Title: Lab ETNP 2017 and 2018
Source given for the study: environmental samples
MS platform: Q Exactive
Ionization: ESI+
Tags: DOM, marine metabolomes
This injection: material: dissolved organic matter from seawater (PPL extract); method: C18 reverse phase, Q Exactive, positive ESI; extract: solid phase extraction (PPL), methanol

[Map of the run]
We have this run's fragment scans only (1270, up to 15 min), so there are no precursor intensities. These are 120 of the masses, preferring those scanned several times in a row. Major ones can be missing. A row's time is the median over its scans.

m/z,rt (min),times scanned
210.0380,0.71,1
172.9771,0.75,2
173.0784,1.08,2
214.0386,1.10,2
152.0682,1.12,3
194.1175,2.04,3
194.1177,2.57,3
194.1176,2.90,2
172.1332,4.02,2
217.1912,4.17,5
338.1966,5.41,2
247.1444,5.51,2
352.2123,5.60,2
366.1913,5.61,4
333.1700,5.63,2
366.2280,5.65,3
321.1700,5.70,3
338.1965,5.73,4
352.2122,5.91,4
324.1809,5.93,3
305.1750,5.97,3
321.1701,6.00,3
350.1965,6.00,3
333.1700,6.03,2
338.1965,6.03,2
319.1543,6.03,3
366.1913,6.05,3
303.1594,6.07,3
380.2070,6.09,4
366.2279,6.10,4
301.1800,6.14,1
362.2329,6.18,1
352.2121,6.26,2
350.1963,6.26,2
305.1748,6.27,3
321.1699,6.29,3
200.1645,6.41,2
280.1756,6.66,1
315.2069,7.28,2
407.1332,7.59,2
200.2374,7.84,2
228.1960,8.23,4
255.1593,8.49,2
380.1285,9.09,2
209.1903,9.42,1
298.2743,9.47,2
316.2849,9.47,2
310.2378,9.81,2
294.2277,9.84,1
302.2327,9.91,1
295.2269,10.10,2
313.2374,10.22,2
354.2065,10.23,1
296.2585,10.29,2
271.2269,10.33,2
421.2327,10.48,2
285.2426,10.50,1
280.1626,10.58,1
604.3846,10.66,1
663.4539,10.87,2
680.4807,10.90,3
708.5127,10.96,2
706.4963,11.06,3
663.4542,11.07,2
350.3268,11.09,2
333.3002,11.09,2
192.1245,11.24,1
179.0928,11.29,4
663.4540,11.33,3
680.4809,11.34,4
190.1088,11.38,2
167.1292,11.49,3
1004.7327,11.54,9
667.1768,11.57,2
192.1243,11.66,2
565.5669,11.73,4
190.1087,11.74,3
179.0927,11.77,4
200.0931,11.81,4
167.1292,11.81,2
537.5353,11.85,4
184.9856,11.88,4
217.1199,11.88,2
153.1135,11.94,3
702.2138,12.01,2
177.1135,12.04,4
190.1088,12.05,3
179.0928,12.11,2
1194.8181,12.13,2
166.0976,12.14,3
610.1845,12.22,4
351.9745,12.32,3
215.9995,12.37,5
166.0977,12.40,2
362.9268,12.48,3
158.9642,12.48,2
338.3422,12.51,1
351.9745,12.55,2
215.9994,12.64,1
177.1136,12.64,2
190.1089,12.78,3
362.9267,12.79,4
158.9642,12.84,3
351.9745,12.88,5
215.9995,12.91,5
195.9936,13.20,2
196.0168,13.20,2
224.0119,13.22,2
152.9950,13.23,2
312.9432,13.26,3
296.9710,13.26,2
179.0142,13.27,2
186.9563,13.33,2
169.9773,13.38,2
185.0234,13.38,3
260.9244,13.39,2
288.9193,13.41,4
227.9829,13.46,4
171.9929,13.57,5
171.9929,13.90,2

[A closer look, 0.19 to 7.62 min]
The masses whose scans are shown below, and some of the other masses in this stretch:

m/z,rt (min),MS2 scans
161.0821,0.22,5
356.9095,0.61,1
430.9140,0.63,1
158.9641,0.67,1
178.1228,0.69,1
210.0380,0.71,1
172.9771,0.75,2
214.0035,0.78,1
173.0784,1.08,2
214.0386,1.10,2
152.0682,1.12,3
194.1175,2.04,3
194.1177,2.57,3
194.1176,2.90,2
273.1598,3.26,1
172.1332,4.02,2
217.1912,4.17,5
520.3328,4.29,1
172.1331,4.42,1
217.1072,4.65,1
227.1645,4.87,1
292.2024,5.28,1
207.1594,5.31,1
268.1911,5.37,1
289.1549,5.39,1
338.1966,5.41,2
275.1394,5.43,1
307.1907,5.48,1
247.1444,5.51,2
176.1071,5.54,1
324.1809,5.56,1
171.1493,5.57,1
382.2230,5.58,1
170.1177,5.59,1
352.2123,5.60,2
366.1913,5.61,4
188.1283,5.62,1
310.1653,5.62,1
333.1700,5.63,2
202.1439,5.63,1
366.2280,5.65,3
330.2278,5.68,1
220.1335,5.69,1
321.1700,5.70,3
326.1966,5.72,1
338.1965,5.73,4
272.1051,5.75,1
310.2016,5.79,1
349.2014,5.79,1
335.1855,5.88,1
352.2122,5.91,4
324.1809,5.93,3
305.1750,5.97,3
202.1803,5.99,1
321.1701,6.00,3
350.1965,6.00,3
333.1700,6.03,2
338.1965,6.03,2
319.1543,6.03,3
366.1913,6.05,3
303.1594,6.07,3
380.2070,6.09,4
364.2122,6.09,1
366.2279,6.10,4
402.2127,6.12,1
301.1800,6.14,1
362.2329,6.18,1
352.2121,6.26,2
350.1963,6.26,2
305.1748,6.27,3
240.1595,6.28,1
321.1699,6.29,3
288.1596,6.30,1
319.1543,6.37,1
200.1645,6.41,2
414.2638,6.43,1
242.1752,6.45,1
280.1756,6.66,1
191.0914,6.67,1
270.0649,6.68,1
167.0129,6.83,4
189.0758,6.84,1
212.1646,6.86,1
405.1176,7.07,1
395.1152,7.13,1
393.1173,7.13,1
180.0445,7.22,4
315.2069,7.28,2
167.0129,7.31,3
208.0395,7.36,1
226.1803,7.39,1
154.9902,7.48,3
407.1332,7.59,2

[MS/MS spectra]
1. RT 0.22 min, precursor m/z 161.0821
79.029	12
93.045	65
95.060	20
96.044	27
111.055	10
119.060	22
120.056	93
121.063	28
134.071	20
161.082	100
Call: Composition C8H9N4+; not identified further. Estimated probability 1.00.
Annotated peaks: 79.029 C4H3N2+ (C4H6N2 lost) | 93.045 C5H5N2+ (C3H4N2 lost) | 95.060 C5H7N2+ (C3H2N2 lost) | 119.060 C7H7N2+ (CH2N2 lost) | 120.056 C6H6N3+ (C2H3N lost) | 121.063 C6H7N3+• | 134.071 C7H8N3+ (HCN lost) | 161.082 precursor

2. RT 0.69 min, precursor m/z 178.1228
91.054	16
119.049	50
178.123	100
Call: Composition C11H16NO+; not identified further. Estimated probability 1.00.
Chance of each structure for C11H16NO [M]+: [(E)-2-(4-hydroxyphenyl)ethenyl]-trimethylazanium, C[N+](C)(C)C=Cc1ccc(O)cc1 12% | trimethyl(phenacyl)azanium, C[N+](C)(C)CC(=O)c1ccccc1 10% | trimethyl-(4-methylbenzoyl)azanium, Cc1ccc(C(=O)[N+](C)(C)C)cc1 6% | (2-formylphenyl)methyl-trimethylazanium, C[N+](C)(C)Cc1ccccc1C=O 5% | none of these 67%
Annotated peaks: 91.054 C7H7+ (C4H9NO lost) | 119.049 C8H7O+ (C3H9N lost) | 178.123 precursor

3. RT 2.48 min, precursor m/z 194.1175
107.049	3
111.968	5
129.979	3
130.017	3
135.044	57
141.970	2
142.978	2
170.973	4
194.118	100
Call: Composition C11H16NO2+; not identified further. Estimated probability 0.96.
Chance of each structure for C11H16NO2 [M]+: (4-carboxyphenyl)methyl-trimethylazanium, C[N+](C)(C)Cc1ccc(C(=O)O)cc1 39% | none of these 61%
Annotated peaks: 107.049 C7H7O+ (C4H9NO lost) | 135.044 C8H7O2+ (C3H9N lost) | 194.118 precursor

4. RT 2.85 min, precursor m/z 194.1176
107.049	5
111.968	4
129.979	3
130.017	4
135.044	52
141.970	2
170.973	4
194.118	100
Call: Composition C11H16NO2+; not identified further. Estimated probability 0.96.
Chance of each structure for C11H16NO2 [M]+: (4-carboxyphenyl)methyl-trimethylazanium, C[N+](C)(C)Cc1ccc(C(=O)O)cc1 39% | none of these 61%
Annotated peaks: 107.049 C7H7O+ (C4H9NO lost) | 135.044 C8H7O2+ (C3H9N lost) | 194.118 precursor

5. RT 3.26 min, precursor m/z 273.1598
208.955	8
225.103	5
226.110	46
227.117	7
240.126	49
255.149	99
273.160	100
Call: Ion C16H21N2O2+, likely [M+H]+ of C16H20N2O2; structure open. Estimated probability 0.96.
Annotated peaks: 225.103 C14H13N2O+ | 226.110 C14H14N2O+• | 240.126 C15H16N2O+• | 255.149 C16H19N2O+ (H2O lost) | 273.160 precursor

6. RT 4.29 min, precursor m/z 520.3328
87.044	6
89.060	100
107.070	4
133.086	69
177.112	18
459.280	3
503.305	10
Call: undecaethylene glycol, C22H46O12, [M+NH4]+, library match (level 2). SMILES OCCOCCOCCOCCOCCOCCOCCOCCOCCOCCOCCO. Class: Organic oxygen compounds / Organooxygen compounds.
Annotated peaks: 87.044 C4H7O2+ | 89.060 C4H9O2+ (*CCOCCO) | 133.086 C6H13O3+ (*CCOCCOCCO) | 177.112 C8H17O4+ (*CCOCCOCCOCCO)

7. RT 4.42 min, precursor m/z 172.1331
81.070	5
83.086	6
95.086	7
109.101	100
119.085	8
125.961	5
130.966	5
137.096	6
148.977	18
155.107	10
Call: Ion C9H18NO2+, likely [M+NH4]+ of C9H14O2; structure open. Estimated probability 0.82.
Annotated peaks: 81.070 C6H9+ (C3H9NO2 lost) | 83.086 C6H11+ (C3H7NO2 lost) | 95.086 C7H11+ (C2H7NO2 lost) | 109.101 C8H13+ (CH5NO2 lost) | 119.085 C9H11+ (2 H2O + NH3 lost) | 137.096 C9H13O+ (H2O + NH3 lost) | 155.107 C9H15O2+ (NH3 lost)

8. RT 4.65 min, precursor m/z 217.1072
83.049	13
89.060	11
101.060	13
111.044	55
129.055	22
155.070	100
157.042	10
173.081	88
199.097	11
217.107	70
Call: Composition C10H17O5+; not identified further. Estimated probability 0.99.
Annotated peaks: 83.049 C5H7O+ | 89.060 C4H9O2+ | 101.060 C5H9O2+ | 111.044 C6H7O2+ | 129.055 C6H9O3+ (C4H8O2 lost) | 155.070 C8H11O3+ (C2H6O2 lost) | 173.081 C8H13O4+ (C2H4O lost) | 199.097 C10H15O4+ (H2O lost) | 217.107 precursor

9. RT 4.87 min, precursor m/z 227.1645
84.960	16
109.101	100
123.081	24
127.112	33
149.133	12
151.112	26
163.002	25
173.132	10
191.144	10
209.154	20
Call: Composition C13H23O3+; not identified further. Estimated probability 1.00.
Annotated peaks: 109.101 C8H13+ | 123.081 C8H11O+ | 127.112 C8H15O+ | 149.133 C11H17+ (C2H6O3 lost) | 151.112 C10H15O+ (C3H8O2 lost) | 173.132 C13H17+ (3 H2O lost) | 191.144 C13H19O+ (2 H2O lost) | 209.154 C13H21O2+ (H2O lost)

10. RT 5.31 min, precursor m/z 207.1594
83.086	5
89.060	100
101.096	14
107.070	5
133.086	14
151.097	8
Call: Best structure, with high confidence: Triethylene glycol monobutyl ether, CCCCOCCOCCOCCO (C10H22O4, [M+H]+). Estimated probability 0.98. Class: Organooxygen compounds.
Chance of each structure for C10H22O4 [M+H]+: Triethylene glycol monobutyl ether, CCCCOCCOCCOCCO 98% | none of these 2%
Annotated peaks: 83.086 C6H11+ | 89.060 C4H9O2+ (*CCOCCO) | 101.096 C6H13O+ (*CCOCCCC) | 107.070 C4H11O3+ (*OCCOCCO) | 133.086 C6H13O3+ (*CCOCCOCCO) | 151.097 C6H15O4+ (*OCCOCCOCCO)

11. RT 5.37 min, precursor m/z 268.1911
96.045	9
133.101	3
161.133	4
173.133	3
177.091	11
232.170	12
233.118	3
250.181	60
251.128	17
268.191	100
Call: Tentative composition C15H26NO3+. Estimated probability 0.90.
Annotated peaks: 96.045 C5H6NO+ | 133.101 C10H13+ | 161.133 C12H17+ | 173.133 C13H17+ | 232.170 C15H22NO+ (2 H2O lost) | 250.181 C15H24NO2+ (H2O lost) | 268.191 precursor

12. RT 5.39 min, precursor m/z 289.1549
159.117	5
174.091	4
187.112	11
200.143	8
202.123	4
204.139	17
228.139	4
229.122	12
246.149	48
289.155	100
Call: Tentative composition C16H21N2O3+. Estimated probability 0.65.
Annotated peaks: 159.117 C12H15+ | 174.091 C11H12NO+ | 187.112 C13H15O+ | 200.143 C14H18N+ (C2H3NO3 lost) | 202.123 C13H16NO+ (C3H5NO2 lost) | 204.139 C13H18NO+ (C3H3NO2 lost) | 228.139 C15H18NO+ (CH3NO2 lost) | 229.122 C15H17O2+ (CH4N2O lost) | 246.149 C15H20NO2+ (HNCO lost) | 289.155 precursor

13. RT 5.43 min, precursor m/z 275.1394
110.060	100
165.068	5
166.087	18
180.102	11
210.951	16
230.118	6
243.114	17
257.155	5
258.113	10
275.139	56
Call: Composition C15H19N2O3+; not identified further. Estimated probability 0.99.
Annotated peaks: 110.060 C6H8NO+ | 166.087 C9H12NO2+ | 180.102 C10H14NO2+ (C5H5NO lost) | 230.118 C14H16NO2+ (CH3NO lost) | 243.114 C14H15N2O2+ (CH4O lost) | 258.113 C15H16NO3+ (NH3 lost) | 275.139 precursor

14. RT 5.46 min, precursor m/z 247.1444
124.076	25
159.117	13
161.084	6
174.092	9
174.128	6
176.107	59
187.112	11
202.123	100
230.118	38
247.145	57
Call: Composition C14H19N2O2+; not identified further. Estimated probability 1.00.
Annotated peaks: 124.076 C7H10NO+ | 159.117 C12H15+ (C2H4N2O2 lost) | 174.092 C11H12NO+ (C3H7NO lost) | 174.128 C12H16N+ (C2H3NO2 lost) | 176.107 C11H14NO+ (C3H5NO lost) | 187.112 C13H15O+ (CH4N2O lost) | 202.123 C13H16NO+ (CH3NO lost) | 230.118 C14H16NO2+ (NH3 lost) | 247.145 precursor

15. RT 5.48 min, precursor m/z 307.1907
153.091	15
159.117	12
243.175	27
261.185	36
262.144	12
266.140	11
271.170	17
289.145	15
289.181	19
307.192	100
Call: Composition C18H27O4+; not identified further. Estimated probability 0.99.
Annotated peaks: 153.091 C9H13O2+ | 159.117 C12H15+ | 243.175 C17H23O+ (CH2O2 + H2O lost) | 261.185 C17H25O2+ (CH2O2 lost) | 271.170 C18H23O2+ (2 H2O lost) | 289.181 C18H25O3+ (H2O lost) | 307.192 precursor

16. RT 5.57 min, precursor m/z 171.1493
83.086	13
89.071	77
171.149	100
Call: Ion C9H19N2O+, likely [M+H]+ of C9H18N2O; structure open. Estimated probability 0.94.
Chance of each structure for C9H18N2O [M+H]+: 2-amino-N-cyclohexylpropanamide, CC(N)C(=O)NC1CCCCC1 8% | 2-(methylamino)-N-(1-methylcyclopentyl)acetamide, CNCC(=O)NC1(C)CCCC1 4% | 1-Cyclohexyl-3-ethylurea, CCNC(=O)NC1CCCCC1 4% | none of these 84%
Annotated peaks: 83.086 C6H11+ (C3H8N2O lost) | 89.071 C3H9N2O+ (C6H10 lost) | 171.149 precursor

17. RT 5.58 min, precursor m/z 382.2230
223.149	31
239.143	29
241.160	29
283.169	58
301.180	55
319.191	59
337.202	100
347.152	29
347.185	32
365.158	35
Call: Ion C20H32NO6+, likely [M+NH4]+ of C20H28O6; structure open. Estimated probability 0.98.
Chance of each structure for C20H28O6 [M+NH4]+: Amarolide, CC1CC(O)C(=O)C2(C)C1CC1OC(=O)CC3C(C)C(=O)C(O)C2C13C 15% | CC12CCCC3(C)C1C(CC1(CO1)C31CCC3(COC(O)C3)O1)OC2=O 3% | none of these 82%
Annotated peaks: 223.149 C17H19+ | 239.143 C17H19O+ | 241.160 C17H21O+ | 283.169 C19H23O2+ | 301.180 C19H25O3+ | 319.191 C19H27O4+ (CH5NO2 lost) | 337.202 C19H29O5+ (CH3NO lost) | 347.185 C20H27O5+ (H2O + NH3 lost)

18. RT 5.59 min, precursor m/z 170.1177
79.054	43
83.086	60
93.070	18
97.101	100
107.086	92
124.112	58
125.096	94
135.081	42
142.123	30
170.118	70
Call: Composition C9H16NO2+; not identified further. May be an in-source fragment. Estimated probability 1.00.
Annotated peaks: 79.054 C6H7+ (C3H9NO2 lost) | 83.086 C6H11+ (C3H5NO2 lost) | 93.070 C7H9+ (C2H7NO2 lost) | 97.101 C7H13+ (C2H3NO2 lost) | 107.086 C8H11+ (CH5NO2 lost) | 124.112 C8H14N+ (CH2O2 lost) | 125.096 C8H13O+ (CH3NO lost) | 135.081 C9H11O+ (H2O + NH3 lost) | 142.123 C8H16NO+ (CO lost) | 170.118 precursor

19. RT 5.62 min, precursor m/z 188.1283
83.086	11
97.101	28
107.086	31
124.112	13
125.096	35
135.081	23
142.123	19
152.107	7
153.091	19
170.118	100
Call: Tentatively 9-amino-9-oxononanoic acid, NC(=O)CCCCCCCC(=O)O (C9H17NO3, [M+H]+). Estimated probability 0.53. Class: Fatty Acyls.
Chance of each structure for C9H17NO3 [M+H]+: 9-amino-9-oxononanoic acid, NC(=O)CCCCCCCC(=O)O 53% | 8-amino-7-oxononanoic acid, CC(N)C(=O)CCCCCC(=O)O 7% | 8-amino-2-methyl-8-oxooctanoic acid, CC(CCCCCC(N)=O)C(=O)O 5% | none of these 35%
Annotated peaks: 83.086 C6H11+ | 97.101 C7H13+ (C2H5NO3 lost) | 107.086 C8H11+ | 124.112 C8H14N+ (CH2O2 + H2O lost) | 125.096 C8H13O+ (CH5NO2 lost) | 135.081 C9H11O+ (2 H2O + NH3 lost) | 142.123 C8H16NO+ (CH2O2 lost) | 152.107 C9H14NO+ (2 H2O lost) | 153.091 C9H13O2+ (H2O + NH3 lost) | 170.118 C9H16NO2+ (H2O lost)

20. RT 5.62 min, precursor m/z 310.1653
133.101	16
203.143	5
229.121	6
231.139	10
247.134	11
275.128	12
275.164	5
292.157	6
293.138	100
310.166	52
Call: Composition C16H24NO5+; not identified further. Estimated probability 1.00.
Annotated peaks: 133.101 C10H13+ | 203.143 C14H19O+ | 231.139 C15H19O2+ (CH5NO3 lost) | 247.134 C15H19O3+ (CH5NO2 lost) | 275.128 C16H19O4+ (H2O + NH3 lost) | 293.138 C16H21O5+ (NH3 lost) | 310.166 precursor

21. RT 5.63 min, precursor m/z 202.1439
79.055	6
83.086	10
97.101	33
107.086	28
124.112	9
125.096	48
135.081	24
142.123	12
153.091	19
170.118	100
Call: Composition C10H20NO3+; not identified further. Estimated probability 1.00. Class: Fatty Acyls.
Annotated peaks: 79.055 C6H7+ | 83.086 C6H11+ | 97.101 C7H13+ | 107.086 C8H11+ | 124.112 C8H14N+ (C2H6O3 lost) | 125.096 C8H13O+ (C2H7NO2 lost) | 135.081 C9H11O+ | 142.123 C8H16NO+ (C2H4O2 lost) | 153.091 C9H13O2+ | 170.118 C9H16NO2+ (CH4O lost)

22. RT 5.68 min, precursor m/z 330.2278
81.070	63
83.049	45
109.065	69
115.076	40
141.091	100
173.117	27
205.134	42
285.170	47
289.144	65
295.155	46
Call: Composition C17H32NO5+; not identified further. Estimated probability 0.92.
Annotated peaks: 81.070 C6H9+ | 83.049 C5H7O+ | 109.065 C7H9O+ | 115.076 C6H11O2+ | 141.091 C8H13O2+ | 173.117 C9H17O3+ | 285.170 C15H25O5+ (C2H7N lost)

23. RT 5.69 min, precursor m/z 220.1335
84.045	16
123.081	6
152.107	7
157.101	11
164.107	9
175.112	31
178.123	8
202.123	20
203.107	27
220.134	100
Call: Composition C13H18NO2+; not identified further. Estimated probability 0.99.
Annotated peaks: 84.045 C4H6NO+ | 123.081 C8H11O+ (C5H7NO lost) | 152.107 C9H14NO+ (C4H4O lost) | 157.101 C12H13+ (CH5NO2 lost) | 164.107 C10H14NO+ (C3H4O lost) | 175.112 C12H15O+ (CH3NO lost) | 178.123 C11H16NO+ (C2H2O lost) | 202.123 C13H16NO+ (H2O lost) | 203.107 C13H15O2+ (NH3 lost) | 220.134 precursor

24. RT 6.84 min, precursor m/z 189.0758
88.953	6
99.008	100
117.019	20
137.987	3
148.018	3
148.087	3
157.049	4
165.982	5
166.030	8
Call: Ion C8H13O5+, likely [M+H]+ of C8H12O5; structure open. Estimated probability 0.85.
Annotated peaks: 99.008 C4H3O3+ (C4H10O2 lost) | 117.019 C4H5O4+ (C4H8O lost)

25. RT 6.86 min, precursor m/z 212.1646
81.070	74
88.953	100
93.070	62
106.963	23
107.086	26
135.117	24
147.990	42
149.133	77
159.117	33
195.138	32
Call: Composition C12H22NO2+; not identified further. Estimated probability 1.00.
Annotated peaks: 81.070 C6H9+ | 93.070 C7H9+ | 107.086 C8H11+ | 135.117 C10H15+ (C2H7NO2 lost) | 149.133 C11H17+ (CH5NO2 lost) | 159.117 C12H15+ (2 H2O + NH3 lost) | 195.138 C12H19O2+ (NH3 lost)

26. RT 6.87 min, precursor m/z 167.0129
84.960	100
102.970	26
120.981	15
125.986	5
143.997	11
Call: Reads as inorganic or metal-containing ion. Estimated probability 0.80.

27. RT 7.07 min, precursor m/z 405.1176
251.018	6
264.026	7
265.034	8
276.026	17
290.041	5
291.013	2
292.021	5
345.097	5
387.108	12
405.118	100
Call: Precursor loses H2O to 387.108, C2H4O2 to 345.097. Ranked ion formulas (unconfirmed): C20H26BrN2O2+ 0.40; C19H18N4NaO5+ 0.09.

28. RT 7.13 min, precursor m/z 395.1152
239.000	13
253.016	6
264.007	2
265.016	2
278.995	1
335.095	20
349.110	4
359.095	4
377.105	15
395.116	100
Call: Precursor loses H2O to 377.105, 2 H2O to 359.095, CH2O2 to 349.110, C2H4O2 to 335.095. Ranked ion formulas (unconfirmed): C21H20N2O4P+ 0.47.

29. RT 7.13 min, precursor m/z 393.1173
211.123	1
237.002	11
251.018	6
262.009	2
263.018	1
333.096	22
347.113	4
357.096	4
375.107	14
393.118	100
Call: Tentative composition C19H21O9+. May be an in-source fragment. Estimated probability 0.68.
Annotated peaks: 251.018 C11H7O7+ | 263.018 C12H7O7+ | 333.096 C17H17O7+ (C2H4O2 lost) | 347.113 C18H19O7+ (CH2O2 lost) | 357.096 C19H17O7+ (2 H2O lost) | 375.107 C19H19O8+ (H2O lost) | 393.118 precursor

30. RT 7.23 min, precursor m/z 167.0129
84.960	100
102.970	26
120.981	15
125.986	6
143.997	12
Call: Reads as inorganic or metal-containing ion. Estimated probability 0.80.

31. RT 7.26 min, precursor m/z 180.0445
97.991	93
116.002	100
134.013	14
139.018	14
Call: Probably not a sample metabolite as such: calcium adduct ion, CaC6H10N3O+. Estimated probability 0.90.

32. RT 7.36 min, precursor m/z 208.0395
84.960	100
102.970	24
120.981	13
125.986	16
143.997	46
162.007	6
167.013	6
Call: Probably not a sample metabolite as such: calcium adduct ion, CaC7H10N3O2+. Estimated probability 0.80.

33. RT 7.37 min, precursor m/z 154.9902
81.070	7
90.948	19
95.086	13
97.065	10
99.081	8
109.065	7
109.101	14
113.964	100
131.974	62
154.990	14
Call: Probably not a sample metabolite as such: iron adduct ion, FeC4H7N2O+. Estimated probability 0.92.

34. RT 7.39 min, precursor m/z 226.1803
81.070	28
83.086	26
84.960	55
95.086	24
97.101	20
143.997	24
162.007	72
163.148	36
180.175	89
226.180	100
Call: Tentative composition C13H24NO2+. Estimated probability 0.80.
Annotated peaks: 81.070 C6H9+ | 83.086 C6H11+ | 95.086 C7H11+ | 97.101 C7H13+ | 163.148 C12H19+ (CH5NO2 lost) | 180.175 C12H22N+ (CH2O2 lost) | 226.180 precursor

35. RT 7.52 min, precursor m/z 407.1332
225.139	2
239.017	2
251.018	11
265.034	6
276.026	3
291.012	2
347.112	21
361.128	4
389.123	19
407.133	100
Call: Precursor loses H2O to 389.123, CH2O2 to 361.128, C2H4O2 to 347.112. Ranked ion formulas (unconfirmed): C19H18F3N4O3+ 0.53; C20H28BrN2O2+ 0.34. Top candidate: [M+H]+ of C19H17F3N4O3. If C19H18F3N4O3+: fragment formulas: 389.123 C19H16F3N4O2+, 361.128 C18H16F3N4O+, 347.112 C17H14F3N4O+, 265.034 C11H4F3N4O+, 239.017 C9H2F3N4O+, 225.139 C15H17N2+.

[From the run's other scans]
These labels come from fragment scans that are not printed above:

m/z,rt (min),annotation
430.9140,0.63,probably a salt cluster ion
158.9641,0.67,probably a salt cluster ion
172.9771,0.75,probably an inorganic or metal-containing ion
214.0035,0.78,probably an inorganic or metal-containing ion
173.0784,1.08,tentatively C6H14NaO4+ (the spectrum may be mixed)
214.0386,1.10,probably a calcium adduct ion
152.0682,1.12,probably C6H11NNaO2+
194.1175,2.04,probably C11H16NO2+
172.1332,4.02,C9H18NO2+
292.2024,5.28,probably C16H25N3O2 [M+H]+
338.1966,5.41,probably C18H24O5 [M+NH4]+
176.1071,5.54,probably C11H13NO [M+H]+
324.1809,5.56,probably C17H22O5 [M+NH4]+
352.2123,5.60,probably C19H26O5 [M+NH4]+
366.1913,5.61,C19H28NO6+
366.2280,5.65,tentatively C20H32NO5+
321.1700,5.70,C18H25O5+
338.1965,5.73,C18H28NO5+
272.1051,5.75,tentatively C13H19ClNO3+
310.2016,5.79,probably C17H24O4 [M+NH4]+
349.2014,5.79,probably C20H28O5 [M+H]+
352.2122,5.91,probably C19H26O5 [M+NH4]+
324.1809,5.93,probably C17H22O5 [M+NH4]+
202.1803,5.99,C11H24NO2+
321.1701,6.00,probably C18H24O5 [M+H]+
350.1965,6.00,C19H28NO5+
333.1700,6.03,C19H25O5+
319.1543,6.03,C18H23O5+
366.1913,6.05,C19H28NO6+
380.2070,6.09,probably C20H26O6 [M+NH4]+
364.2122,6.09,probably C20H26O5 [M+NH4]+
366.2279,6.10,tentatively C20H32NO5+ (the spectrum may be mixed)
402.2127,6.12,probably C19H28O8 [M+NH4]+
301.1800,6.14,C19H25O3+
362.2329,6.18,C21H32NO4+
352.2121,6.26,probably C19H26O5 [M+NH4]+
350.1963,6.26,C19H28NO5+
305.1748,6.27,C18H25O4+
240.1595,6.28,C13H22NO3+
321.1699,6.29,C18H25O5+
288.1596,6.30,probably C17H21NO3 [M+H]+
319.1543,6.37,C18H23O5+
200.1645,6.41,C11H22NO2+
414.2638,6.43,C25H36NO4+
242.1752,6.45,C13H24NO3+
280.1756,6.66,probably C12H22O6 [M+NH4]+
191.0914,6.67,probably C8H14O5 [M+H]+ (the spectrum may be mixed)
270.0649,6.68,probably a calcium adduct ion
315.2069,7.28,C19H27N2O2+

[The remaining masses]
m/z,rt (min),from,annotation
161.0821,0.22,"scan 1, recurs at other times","C8H9N4+ (perhaps background, or a peak's tail)"
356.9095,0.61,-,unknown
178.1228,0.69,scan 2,C11H16NO+
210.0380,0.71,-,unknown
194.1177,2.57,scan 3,C11H16NO2+
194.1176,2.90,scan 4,C11H16NO2+
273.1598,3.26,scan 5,probably C16H20N2O2 [M+H]+
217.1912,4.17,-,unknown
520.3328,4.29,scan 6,"putatively undecaethylene glycol, C22H46O12 [M+NH4]+, usually a lab contaminant"
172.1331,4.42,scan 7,probably C9H14O2 [M+NH4]+
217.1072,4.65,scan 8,C10H17O5+
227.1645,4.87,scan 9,C13H23O3+
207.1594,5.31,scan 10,"Triethylene glycol monobutyl ether, C10H22O4 [M+H]+, usually a lab contaminant"
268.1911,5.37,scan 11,tentatively C15H26NO3+
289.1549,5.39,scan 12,tentatively C16H21N2O3+
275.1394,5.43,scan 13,C15H19N2O3+
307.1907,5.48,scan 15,C18H27O4+
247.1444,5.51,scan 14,C14H19N2O2+
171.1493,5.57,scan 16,probably C9H18N2O [M+H]+
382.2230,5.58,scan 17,probably C20H28O6 [M+NH4]+
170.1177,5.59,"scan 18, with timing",probably [M+H-H2O]+ of the molecule that gives 188.1283 (tentatively 9-amino-9-oxononanoic acid)
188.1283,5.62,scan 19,"tentatively 9-amino-9-oxononanoic acid, C9H17NO3 [M+H]+"
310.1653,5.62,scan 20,C16H24NO5+
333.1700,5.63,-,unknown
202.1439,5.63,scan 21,C10H20NO3+
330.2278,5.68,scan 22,C17H32NO5+
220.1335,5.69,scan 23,C13H18NO2+
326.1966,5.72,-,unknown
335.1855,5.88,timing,probably [M+H]+ of the molecule that gives 352.2122 (C19H26O5)
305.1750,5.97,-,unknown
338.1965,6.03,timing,probably [M+NH4]+ of the molecule that gives 321.1701 (C18H24O5)
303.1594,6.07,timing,probably [M+H-H2O]+ of the molecule that gives 321.1701 (C18H24O5)
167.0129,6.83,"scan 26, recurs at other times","probably an inorganic or metal-containing ion (perhaps background, or a peak's tail)"
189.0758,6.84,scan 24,probably C8H12O5 [M+H]+
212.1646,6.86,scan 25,C12H22NO2+
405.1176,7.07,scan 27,unknown
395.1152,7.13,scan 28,unknown
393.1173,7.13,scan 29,tentatively C19H21O9+
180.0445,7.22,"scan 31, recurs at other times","probably a calcium adduct ion (perhaps background, or a peak's tail)"
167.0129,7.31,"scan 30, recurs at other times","probably an inorganic or metal-containing ion (perhaps background, or a peak's tail)"
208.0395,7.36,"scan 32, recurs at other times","probably a calcium adduct ion (perhaps background, or a peak's tail)"
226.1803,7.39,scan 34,tentatively C13H24NO2+
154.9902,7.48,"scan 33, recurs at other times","probably an iron adduct ion (perhaps background, or a peak's tail)"
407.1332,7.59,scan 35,unknown

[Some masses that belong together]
- At 5.62 min, 2 masses probably come from one molecule, tentatively 9-amino-9-oxononanoic acid (C9H17NO3): 188.1283 [M+H]+ and 170.1177 [M+H-H2O]+.
- At 5.91 min, 2 masses probably come from one molecule, C19H26O5: 352.2122 [M+NH4]+ and 335.1855 [M+H]+.
- At 6.00 min, 3 masses probably come from one molecule, C18H24O5: 321.1701 [M+H]+, 338.1965 [M+NH4]+ and 303.1594 [M+H-H2O]+.